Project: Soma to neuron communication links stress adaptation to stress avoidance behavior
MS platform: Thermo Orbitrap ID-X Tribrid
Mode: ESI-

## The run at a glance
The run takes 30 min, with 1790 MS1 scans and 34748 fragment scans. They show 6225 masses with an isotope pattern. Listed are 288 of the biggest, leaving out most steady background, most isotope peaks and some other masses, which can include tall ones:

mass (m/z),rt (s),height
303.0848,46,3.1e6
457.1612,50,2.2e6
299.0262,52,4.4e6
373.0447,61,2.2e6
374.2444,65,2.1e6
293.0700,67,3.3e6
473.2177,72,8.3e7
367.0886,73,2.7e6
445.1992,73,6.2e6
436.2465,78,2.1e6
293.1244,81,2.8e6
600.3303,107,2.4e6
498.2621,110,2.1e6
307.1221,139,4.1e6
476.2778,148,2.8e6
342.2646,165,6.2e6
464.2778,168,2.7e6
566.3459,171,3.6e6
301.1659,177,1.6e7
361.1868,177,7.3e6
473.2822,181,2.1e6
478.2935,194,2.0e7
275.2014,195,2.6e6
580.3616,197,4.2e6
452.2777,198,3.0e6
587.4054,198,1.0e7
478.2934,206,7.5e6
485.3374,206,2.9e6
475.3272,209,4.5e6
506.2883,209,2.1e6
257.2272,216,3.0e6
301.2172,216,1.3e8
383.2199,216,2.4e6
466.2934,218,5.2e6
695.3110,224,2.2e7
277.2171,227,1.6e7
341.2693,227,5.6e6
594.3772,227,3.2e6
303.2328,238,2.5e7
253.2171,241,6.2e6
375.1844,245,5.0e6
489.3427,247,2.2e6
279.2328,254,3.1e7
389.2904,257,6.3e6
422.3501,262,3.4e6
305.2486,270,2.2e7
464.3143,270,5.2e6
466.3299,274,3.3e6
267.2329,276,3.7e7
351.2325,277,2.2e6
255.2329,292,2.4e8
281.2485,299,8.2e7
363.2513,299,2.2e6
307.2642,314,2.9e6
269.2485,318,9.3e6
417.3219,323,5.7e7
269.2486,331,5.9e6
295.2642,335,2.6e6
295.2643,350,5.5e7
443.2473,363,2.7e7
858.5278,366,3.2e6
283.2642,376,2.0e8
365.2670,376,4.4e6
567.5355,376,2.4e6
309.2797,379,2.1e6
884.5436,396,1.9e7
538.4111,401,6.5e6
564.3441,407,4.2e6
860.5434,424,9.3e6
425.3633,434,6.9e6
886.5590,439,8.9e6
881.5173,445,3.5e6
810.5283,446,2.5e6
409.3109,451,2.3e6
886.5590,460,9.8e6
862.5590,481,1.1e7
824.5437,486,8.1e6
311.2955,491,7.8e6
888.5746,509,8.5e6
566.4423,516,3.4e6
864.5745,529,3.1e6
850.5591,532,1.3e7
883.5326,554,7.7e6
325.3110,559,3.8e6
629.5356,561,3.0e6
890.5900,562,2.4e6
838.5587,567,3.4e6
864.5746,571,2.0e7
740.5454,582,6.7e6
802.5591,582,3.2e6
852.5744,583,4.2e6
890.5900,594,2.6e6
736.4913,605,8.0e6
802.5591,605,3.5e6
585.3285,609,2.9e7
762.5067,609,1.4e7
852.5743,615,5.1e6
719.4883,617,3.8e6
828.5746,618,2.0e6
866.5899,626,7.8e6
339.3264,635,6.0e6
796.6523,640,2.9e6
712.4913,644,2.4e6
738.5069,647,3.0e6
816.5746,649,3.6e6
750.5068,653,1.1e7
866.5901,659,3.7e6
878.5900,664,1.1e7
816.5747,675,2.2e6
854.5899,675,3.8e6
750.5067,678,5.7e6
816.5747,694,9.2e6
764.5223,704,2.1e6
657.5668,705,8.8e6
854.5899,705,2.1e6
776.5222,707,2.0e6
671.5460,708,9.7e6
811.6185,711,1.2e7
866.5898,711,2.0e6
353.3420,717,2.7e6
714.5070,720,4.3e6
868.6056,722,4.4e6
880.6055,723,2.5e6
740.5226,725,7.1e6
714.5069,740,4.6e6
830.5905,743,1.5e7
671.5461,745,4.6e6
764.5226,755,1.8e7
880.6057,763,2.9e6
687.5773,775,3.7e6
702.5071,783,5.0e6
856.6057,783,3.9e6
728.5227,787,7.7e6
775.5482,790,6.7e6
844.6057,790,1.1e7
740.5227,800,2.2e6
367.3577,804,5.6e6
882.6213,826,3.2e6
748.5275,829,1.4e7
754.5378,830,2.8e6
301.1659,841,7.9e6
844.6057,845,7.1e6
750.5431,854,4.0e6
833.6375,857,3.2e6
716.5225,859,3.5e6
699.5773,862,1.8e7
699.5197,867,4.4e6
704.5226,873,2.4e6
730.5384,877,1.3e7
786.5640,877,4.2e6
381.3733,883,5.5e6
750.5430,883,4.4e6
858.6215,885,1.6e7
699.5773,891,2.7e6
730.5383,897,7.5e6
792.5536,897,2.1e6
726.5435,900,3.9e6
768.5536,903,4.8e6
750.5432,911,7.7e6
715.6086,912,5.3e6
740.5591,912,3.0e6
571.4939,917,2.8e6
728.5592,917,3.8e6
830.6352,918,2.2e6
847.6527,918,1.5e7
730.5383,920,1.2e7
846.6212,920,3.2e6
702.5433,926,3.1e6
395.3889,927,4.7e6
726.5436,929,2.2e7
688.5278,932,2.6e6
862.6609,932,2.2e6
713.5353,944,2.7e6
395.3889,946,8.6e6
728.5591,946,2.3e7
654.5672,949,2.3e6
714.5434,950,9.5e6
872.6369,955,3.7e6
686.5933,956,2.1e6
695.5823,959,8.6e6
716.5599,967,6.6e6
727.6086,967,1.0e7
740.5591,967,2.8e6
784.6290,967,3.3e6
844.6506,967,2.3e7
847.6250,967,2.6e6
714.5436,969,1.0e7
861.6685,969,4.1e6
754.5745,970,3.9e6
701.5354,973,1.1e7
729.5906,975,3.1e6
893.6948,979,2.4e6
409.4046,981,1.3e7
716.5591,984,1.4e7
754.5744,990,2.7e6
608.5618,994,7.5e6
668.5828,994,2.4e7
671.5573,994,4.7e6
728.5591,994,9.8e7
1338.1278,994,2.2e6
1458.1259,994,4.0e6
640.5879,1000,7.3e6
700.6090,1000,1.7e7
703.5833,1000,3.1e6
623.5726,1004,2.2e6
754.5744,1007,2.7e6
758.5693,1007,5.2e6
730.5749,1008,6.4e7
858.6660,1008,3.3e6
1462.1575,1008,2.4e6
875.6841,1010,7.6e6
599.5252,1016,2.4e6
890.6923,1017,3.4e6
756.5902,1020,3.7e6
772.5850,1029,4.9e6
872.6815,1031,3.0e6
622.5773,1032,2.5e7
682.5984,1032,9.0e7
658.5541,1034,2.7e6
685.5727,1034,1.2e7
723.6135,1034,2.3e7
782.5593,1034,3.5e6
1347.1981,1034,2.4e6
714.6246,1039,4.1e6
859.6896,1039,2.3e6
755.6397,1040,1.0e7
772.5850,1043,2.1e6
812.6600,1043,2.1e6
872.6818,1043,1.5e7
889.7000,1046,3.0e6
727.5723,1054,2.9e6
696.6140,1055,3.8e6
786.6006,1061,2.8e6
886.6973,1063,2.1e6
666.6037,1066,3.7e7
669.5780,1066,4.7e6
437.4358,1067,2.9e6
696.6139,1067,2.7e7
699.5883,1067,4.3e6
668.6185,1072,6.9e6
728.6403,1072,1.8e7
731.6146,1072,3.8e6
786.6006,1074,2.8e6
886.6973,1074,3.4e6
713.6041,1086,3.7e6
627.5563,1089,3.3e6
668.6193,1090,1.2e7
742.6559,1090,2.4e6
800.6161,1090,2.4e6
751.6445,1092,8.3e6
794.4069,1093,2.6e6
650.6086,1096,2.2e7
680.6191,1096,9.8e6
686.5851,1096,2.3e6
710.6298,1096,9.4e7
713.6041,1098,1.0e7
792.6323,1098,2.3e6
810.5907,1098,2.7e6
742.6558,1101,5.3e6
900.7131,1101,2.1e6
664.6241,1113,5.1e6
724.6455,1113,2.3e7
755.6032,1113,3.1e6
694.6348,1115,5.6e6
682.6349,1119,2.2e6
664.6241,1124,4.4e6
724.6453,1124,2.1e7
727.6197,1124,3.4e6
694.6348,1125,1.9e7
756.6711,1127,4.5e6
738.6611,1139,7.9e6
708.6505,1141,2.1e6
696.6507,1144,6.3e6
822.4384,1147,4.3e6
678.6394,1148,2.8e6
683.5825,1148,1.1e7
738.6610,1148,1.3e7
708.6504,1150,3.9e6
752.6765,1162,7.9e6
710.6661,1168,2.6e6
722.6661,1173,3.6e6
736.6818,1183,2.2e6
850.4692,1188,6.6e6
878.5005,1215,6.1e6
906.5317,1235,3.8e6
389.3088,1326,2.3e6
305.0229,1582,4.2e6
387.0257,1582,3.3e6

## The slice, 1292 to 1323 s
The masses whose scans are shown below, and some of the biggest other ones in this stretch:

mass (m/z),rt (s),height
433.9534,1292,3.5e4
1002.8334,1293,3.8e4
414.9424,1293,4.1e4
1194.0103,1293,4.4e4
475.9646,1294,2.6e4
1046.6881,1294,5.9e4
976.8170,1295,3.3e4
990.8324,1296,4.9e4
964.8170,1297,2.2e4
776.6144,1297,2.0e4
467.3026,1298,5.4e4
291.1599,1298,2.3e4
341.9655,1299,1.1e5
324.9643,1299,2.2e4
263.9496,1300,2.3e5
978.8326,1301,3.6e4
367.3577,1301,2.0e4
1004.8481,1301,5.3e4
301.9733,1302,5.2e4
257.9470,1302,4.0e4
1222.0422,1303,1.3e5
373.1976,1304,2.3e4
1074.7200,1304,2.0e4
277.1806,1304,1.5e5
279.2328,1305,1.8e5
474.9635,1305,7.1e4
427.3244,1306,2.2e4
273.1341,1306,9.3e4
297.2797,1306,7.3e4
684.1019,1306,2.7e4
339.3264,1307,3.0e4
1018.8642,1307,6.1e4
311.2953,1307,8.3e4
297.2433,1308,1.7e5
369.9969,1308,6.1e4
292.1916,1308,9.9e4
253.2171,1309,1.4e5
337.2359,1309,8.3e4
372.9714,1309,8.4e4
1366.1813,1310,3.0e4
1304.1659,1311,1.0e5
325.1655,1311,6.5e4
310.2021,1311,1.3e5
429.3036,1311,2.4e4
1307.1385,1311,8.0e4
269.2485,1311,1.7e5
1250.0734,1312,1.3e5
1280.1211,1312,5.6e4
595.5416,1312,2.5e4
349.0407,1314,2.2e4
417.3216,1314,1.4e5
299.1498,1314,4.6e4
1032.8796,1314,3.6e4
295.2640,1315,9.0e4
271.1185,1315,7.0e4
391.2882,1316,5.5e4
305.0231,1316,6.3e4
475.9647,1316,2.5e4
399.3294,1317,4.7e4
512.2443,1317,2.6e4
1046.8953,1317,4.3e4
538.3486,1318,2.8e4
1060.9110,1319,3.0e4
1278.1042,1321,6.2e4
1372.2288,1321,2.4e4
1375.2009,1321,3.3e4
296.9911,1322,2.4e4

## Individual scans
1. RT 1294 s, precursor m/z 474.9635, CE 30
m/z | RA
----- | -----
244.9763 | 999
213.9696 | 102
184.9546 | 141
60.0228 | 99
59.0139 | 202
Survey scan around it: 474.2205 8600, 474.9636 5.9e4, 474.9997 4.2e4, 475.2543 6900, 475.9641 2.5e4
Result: Reads as inorganic or metal-containing ion. This scan alone may not settle the call. (p = 0.78) The spectrum may be mixed.

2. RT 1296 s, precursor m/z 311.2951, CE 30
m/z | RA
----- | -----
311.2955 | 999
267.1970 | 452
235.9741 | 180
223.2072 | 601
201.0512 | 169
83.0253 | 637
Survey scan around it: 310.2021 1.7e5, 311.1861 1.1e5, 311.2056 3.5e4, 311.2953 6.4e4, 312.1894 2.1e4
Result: Likely formula C20H40O2 ([M-H]-, ion C20H39O2-). The spectrum may be mixed.

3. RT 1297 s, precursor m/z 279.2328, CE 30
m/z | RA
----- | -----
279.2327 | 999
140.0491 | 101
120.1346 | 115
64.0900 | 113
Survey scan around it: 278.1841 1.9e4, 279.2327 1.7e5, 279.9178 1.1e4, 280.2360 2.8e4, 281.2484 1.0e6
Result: The ion is C18H31O2-. This scan alone may not settle the call.

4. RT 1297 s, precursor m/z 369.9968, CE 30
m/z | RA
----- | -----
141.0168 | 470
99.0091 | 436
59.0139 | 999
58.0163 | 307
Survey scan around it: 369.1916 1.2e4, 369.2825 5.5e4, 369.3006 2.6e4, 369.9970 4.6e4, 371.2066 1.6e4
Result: Tentative composition C13H6F6NO3S-. This scan alone may not settle the call. (p = 0.88) The spectrum may be mixed.
Peak formulas, by exact mass: 141.0168 C4H4F3O2-; 59.0139 C2H3O2-
Ranked candidates for C13H7F6NO3S [M-H]-: Batabulin, COc1ccc(NS(=O)(=O)c2c(F)c(F)c(F)c(F)c2F)cc1F 0.21; something else 0.79

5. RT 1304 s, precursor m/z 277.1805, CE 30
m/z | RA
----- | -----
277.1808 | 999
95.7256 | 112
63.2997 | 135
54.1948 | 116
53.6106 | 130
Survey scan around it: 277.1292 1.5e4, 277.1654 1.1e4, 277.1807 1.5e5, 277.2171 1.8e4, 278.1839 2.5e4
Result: Tentative composition C17H25O3-. This scan alone may not settle the call.

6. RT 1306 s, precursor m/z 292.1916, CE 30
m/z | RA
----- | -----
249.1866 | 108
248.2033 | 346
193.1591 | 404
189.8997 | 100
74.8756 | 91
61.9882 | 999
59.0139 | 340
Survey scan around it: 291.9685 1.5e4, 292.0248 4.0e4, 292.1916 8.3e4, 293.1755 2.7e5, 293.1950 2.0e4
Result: Tentative composition C17H26NO3-. This ion alone may not settle the call. (p = 0.83) The spectrum may be mixed.
Peak formulas, by exact mass: 249.1866 C16H25O2- (HNCO lost); 193.1591 C13H21O- (C4H5NO2 lost); 59.0139 C2H3O2-

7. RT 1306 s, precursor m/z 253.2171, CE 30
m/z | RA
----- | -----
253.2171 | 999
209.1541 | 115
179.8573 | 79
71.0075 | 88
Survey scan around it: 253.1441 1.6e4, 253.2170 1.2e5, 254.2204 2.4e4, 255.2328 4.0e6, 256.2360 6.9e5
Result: Tentative composition C16H29O2-.

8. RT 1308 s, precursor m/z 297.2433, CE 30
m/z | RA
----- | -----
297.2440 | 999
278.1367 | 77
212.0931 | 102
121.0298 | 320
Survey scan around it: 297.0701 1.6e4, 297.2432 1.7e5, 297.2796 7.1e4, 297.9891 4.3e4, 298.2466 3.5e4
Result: Tentative composition C18H33O3-. The spectrum may be mixed.

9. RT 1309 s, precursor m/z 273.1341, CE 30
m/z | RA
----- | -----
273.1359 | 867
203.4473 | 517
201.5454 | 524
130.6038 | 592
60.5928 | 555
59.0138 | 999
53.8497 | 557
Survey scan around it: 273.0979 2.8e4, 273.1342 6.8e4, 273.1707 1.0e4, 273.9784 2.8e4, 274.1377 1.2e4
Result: Tentative composition C13H21O6-. This scan alone may not settle the call. Some main peaks are unassigned, so the spectrum may be mixed.

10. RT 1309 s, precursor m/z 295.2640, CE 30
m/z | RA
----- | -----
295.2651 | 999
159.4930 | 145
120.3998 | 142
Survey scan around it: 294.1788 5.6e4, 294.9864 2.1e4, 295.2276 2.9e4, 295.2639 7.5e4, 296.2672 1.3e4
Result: Tentative composition C19H35O2-. This scan alone may not settle the call.

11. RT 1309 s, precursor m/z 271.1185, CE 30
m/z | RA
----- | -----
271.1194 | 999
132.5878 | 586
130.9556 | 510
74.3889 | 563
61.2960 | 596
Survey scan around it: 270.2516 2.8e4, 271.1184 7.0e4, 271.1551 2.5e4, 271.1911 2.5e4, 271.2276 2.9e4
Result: Tentative composition C13H19O6-. This scan alone may not settle the call. Some main peaks are unassigned, so the spectrum may be mixed. The spectrum may be mixed.

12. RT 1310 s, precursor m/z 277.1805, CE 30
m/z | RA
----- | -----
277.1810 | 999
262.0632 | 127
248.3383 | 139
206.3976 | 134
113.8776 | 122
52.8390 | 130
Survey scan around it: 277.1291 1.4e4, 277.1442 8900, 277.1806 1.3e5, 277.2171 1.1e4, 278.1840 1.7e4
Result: Tentative composition C17H25O3-. This scan alone may not settle the call.

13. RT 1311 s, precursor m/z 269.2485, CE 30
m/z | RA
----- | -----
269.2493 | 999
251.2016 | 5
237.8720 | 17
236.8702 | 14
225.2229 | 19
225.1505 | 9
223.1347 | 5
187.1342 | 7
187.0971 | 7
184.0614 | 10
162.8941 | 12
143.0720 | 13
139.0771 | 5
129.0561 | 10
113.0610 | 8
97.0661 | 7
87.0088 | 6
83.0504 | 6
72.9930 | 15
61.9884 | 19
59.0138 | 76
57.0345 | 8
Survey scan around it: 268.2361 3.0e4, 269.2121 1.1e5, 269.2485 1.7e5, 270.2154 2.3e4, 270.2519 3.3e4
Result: The ion is C17H33O2-. The spectrum may be mixed.

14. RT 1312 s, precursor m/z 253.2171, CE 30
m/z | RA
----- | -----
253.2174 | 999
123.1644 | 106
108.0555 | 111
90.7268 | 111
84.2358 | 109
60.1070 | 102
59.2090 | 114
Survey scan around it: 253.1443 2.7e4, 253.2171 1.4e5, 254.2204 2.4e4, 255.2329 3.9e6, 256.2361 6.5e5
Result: Tentative composition C16H29O2-. This scan alone may not settle the call.

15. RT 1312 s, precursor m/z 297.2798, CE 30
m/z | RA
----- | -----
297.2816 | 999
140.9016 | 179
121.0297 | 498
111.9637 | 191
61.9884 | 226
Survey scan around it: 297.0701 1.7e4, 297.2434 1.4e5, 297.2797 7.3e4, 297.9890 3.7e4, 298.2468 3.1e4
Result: Tentative composition C19H37O2-. The spectrum may be mixed.

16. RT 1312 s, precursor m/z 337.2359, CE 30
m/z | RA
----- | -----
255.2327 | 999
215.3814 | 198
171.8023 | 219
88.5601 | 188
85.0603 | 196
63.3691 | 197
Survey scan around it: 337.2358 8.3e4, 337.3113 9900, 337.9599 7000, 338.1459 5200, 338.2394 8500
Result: Tentative composition C18H34NaO4-. This ion alone may not settle the call. (p = 0.82).
Peak formulas, by exact mass: 255.2327 C16H31O2- (C2H3NaO2 lost)

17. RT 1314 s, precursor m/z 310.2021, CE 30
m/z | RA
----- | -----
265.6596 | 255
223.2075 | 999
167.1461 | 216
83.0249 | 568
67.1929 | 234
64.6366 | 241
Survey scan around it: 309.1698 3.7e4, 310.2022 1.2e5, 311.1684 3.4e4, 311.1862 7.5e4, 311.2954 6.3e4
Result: Tentative composition C17H28NO4-. This scan alone may not settle the call. Some main peaks are unassigned, so the spectrum may be mixed.

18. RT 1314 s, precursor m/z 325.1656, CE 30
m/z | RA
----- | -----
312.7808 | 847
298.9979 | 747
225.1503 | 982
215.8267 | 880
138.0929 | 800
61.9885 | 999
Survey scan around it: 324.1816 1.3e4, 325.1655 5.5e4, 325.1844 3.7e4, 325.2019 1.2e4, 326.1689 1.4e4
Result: Tentative composition C17H25O6-. This scan alone may not settle the call. The spectrum may be mixed.

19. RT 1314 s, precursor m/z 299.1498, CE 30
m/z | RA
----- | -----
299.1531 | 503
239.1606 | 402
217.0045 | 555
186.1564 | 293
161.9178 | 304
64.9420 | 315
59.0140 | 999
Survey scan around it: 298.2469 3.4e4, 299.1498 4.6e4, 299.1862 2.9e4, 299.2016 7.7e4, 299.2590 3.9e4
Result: Tentative composition C15H23O6-. This scan alone may not settle the call. The spectrum may be mixed.

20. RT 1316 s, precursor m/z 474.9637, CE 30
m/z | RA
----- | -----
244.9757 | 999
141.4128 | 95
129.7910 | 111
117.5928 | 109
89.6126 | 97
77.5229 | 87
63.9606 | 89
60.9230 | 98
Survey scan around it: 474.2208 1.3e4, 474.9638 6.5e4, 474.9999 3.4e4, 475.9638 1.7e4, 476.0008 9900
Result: Reads as inorganic or metal-containing ion. This scan alone may not settle the call. (p = 0.78)

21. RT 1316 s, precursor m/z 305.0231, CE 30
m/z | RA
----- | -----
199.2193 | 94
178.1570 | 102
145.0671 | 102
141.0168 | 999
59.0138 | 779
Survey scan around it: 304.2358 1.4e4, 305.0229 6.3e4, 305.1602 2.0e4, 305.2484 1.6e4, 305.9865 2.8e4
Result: Reads as salt cluster ion (C8H12O8Na3-). (p = 0.96)

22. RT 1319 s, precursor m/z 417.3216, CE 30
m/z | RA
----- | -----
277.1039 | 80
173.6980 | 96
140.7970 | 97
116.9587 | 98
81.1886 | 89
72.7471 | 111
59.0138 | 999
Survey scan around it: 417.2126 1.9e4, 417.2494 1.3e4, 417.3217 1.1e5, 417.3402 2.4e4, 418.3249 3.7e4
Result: The ion is C23H45O6-. (p = 0.95).
Peak formulas, by exact mass: 59.0138 C2H3O2-

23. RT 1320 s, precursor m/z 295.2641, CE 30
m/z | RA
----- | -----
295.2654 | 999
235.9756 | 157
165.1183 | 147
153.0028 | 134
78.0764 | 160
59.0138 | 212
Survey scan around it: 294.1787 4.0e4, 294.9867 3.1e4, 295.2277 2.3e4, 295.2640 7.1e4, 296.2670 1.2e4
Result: Tentative composition C19H35O2-. This scan alone may not settle the call. The spectrum may be mixed.

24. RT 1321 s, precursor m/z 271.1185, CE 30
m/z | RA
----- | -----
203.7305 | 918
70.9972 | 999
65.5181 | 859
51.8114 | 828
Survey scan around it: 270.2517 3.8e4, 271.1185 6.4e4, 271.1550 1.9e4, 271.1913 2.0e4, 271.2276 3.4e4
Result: Tentative composition C13H19O6-. This scan alone may not settle the call. The spectrum may be mixed.

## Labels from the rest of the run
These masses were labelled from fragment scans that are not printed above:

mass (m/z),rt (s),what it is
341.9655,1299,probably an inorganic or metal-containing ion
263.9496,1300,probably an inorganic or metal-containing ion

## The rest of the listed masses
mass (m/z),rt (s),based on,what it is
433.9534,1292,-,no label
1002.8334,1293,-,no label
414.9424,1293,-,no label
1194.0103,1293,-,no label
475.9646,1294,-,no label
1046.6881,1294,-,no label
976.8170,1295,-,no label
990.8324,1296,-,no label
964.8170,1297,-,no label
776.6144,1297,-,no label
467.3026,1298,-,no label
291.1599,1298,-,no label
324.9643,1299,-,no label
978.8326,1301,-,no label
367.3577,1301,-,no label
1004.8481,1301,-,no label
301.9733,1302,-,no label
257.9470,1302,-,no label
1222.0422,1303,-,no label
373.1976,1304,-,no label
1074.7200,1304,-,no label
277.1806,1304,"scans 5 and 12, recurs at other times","tentatively C17H25O3- (perhaps background, or a peak's tail)"
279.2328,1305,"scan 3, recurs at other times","probably C18H31O2- (perhaps background, or a peak's tail)"
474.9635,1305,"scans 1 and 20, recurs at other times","probably an inorganic or metal-containing ion (perhaps background, or a peak's tail)"
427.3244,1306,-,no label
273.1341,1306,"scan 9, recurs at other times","tentatively C13H21O6- (the spectrum may be mixed) (perhaps background, or a peak's tail)"
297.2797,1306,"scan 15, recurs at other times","tentatively C19H37O2- (the spectrum may be mixed) (perhaps background, or a peak's tail)"
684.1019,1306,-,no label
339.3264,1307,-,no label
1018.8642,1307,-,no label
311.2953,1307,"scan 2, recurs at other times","probably C20H40O2 [M-H]- (the spectrum may be mixed) (perhaps background, or a peak's tail)"
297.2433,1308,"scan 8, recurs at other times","tentatively C18H33O3- (the spectrum may be mixed) (perhaps background, or a peak's tail)"
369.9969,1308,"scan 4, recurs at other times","tentatively C13H6F6NO3S- (the spectrum may be mixed) (perhaps background, or a peak's tail)"
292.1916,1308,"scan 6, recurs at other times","tentatively C17H26NO3- (the spectrum may be mixed) (perhaps background, or a peak's tail)"
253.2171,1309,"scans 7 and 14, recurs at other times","tentatively C16H29O2- (perhaps background, or a peak's tail)"
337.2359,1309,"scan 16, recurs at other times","tentatively C18H34NaO4- (perhaps background, or a peak's tail)"
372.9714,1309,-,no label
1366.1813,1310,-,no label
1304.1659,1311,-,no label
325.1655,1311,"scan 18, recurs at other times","tentatively C17H25O6- (the spectrum may be mixed) (perhaps background, or a peak's tail)"
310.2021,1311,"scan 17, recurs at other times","tentatively C17H28NO4- (the spectrum may be mixed) (perhaps background, or a peak's tail)"
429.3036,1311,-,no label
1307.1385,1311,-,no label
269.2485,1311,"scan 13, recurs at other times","probably C17H33O2- (the spectrum may be mixed) (perhaps background, or a peak's tail)"
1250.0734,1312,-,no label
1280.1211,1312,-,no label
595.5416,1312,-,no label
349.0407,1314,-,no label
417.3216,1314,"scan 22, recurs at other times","C23H45O6- (perhaps background, or a peak's tail)"
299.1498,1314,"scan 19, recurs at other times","tentatively C15H23O6- (the spectrum may be mixed) (perhaps background, or a peak's tail)"
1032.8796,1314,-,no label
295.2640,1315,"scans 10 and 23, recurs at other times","tentatively C19H35O2- (perhaps background, or a peak's tail)"
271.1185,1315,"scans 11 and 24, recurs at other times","tentatively C13H19O6- (the spectrum may be mixed) (perhaps background, or a peak's tail)"
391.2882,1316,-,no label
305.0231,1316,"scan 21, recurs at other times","probably a salt cluster ion (perhaps background, or a peak's tail)"
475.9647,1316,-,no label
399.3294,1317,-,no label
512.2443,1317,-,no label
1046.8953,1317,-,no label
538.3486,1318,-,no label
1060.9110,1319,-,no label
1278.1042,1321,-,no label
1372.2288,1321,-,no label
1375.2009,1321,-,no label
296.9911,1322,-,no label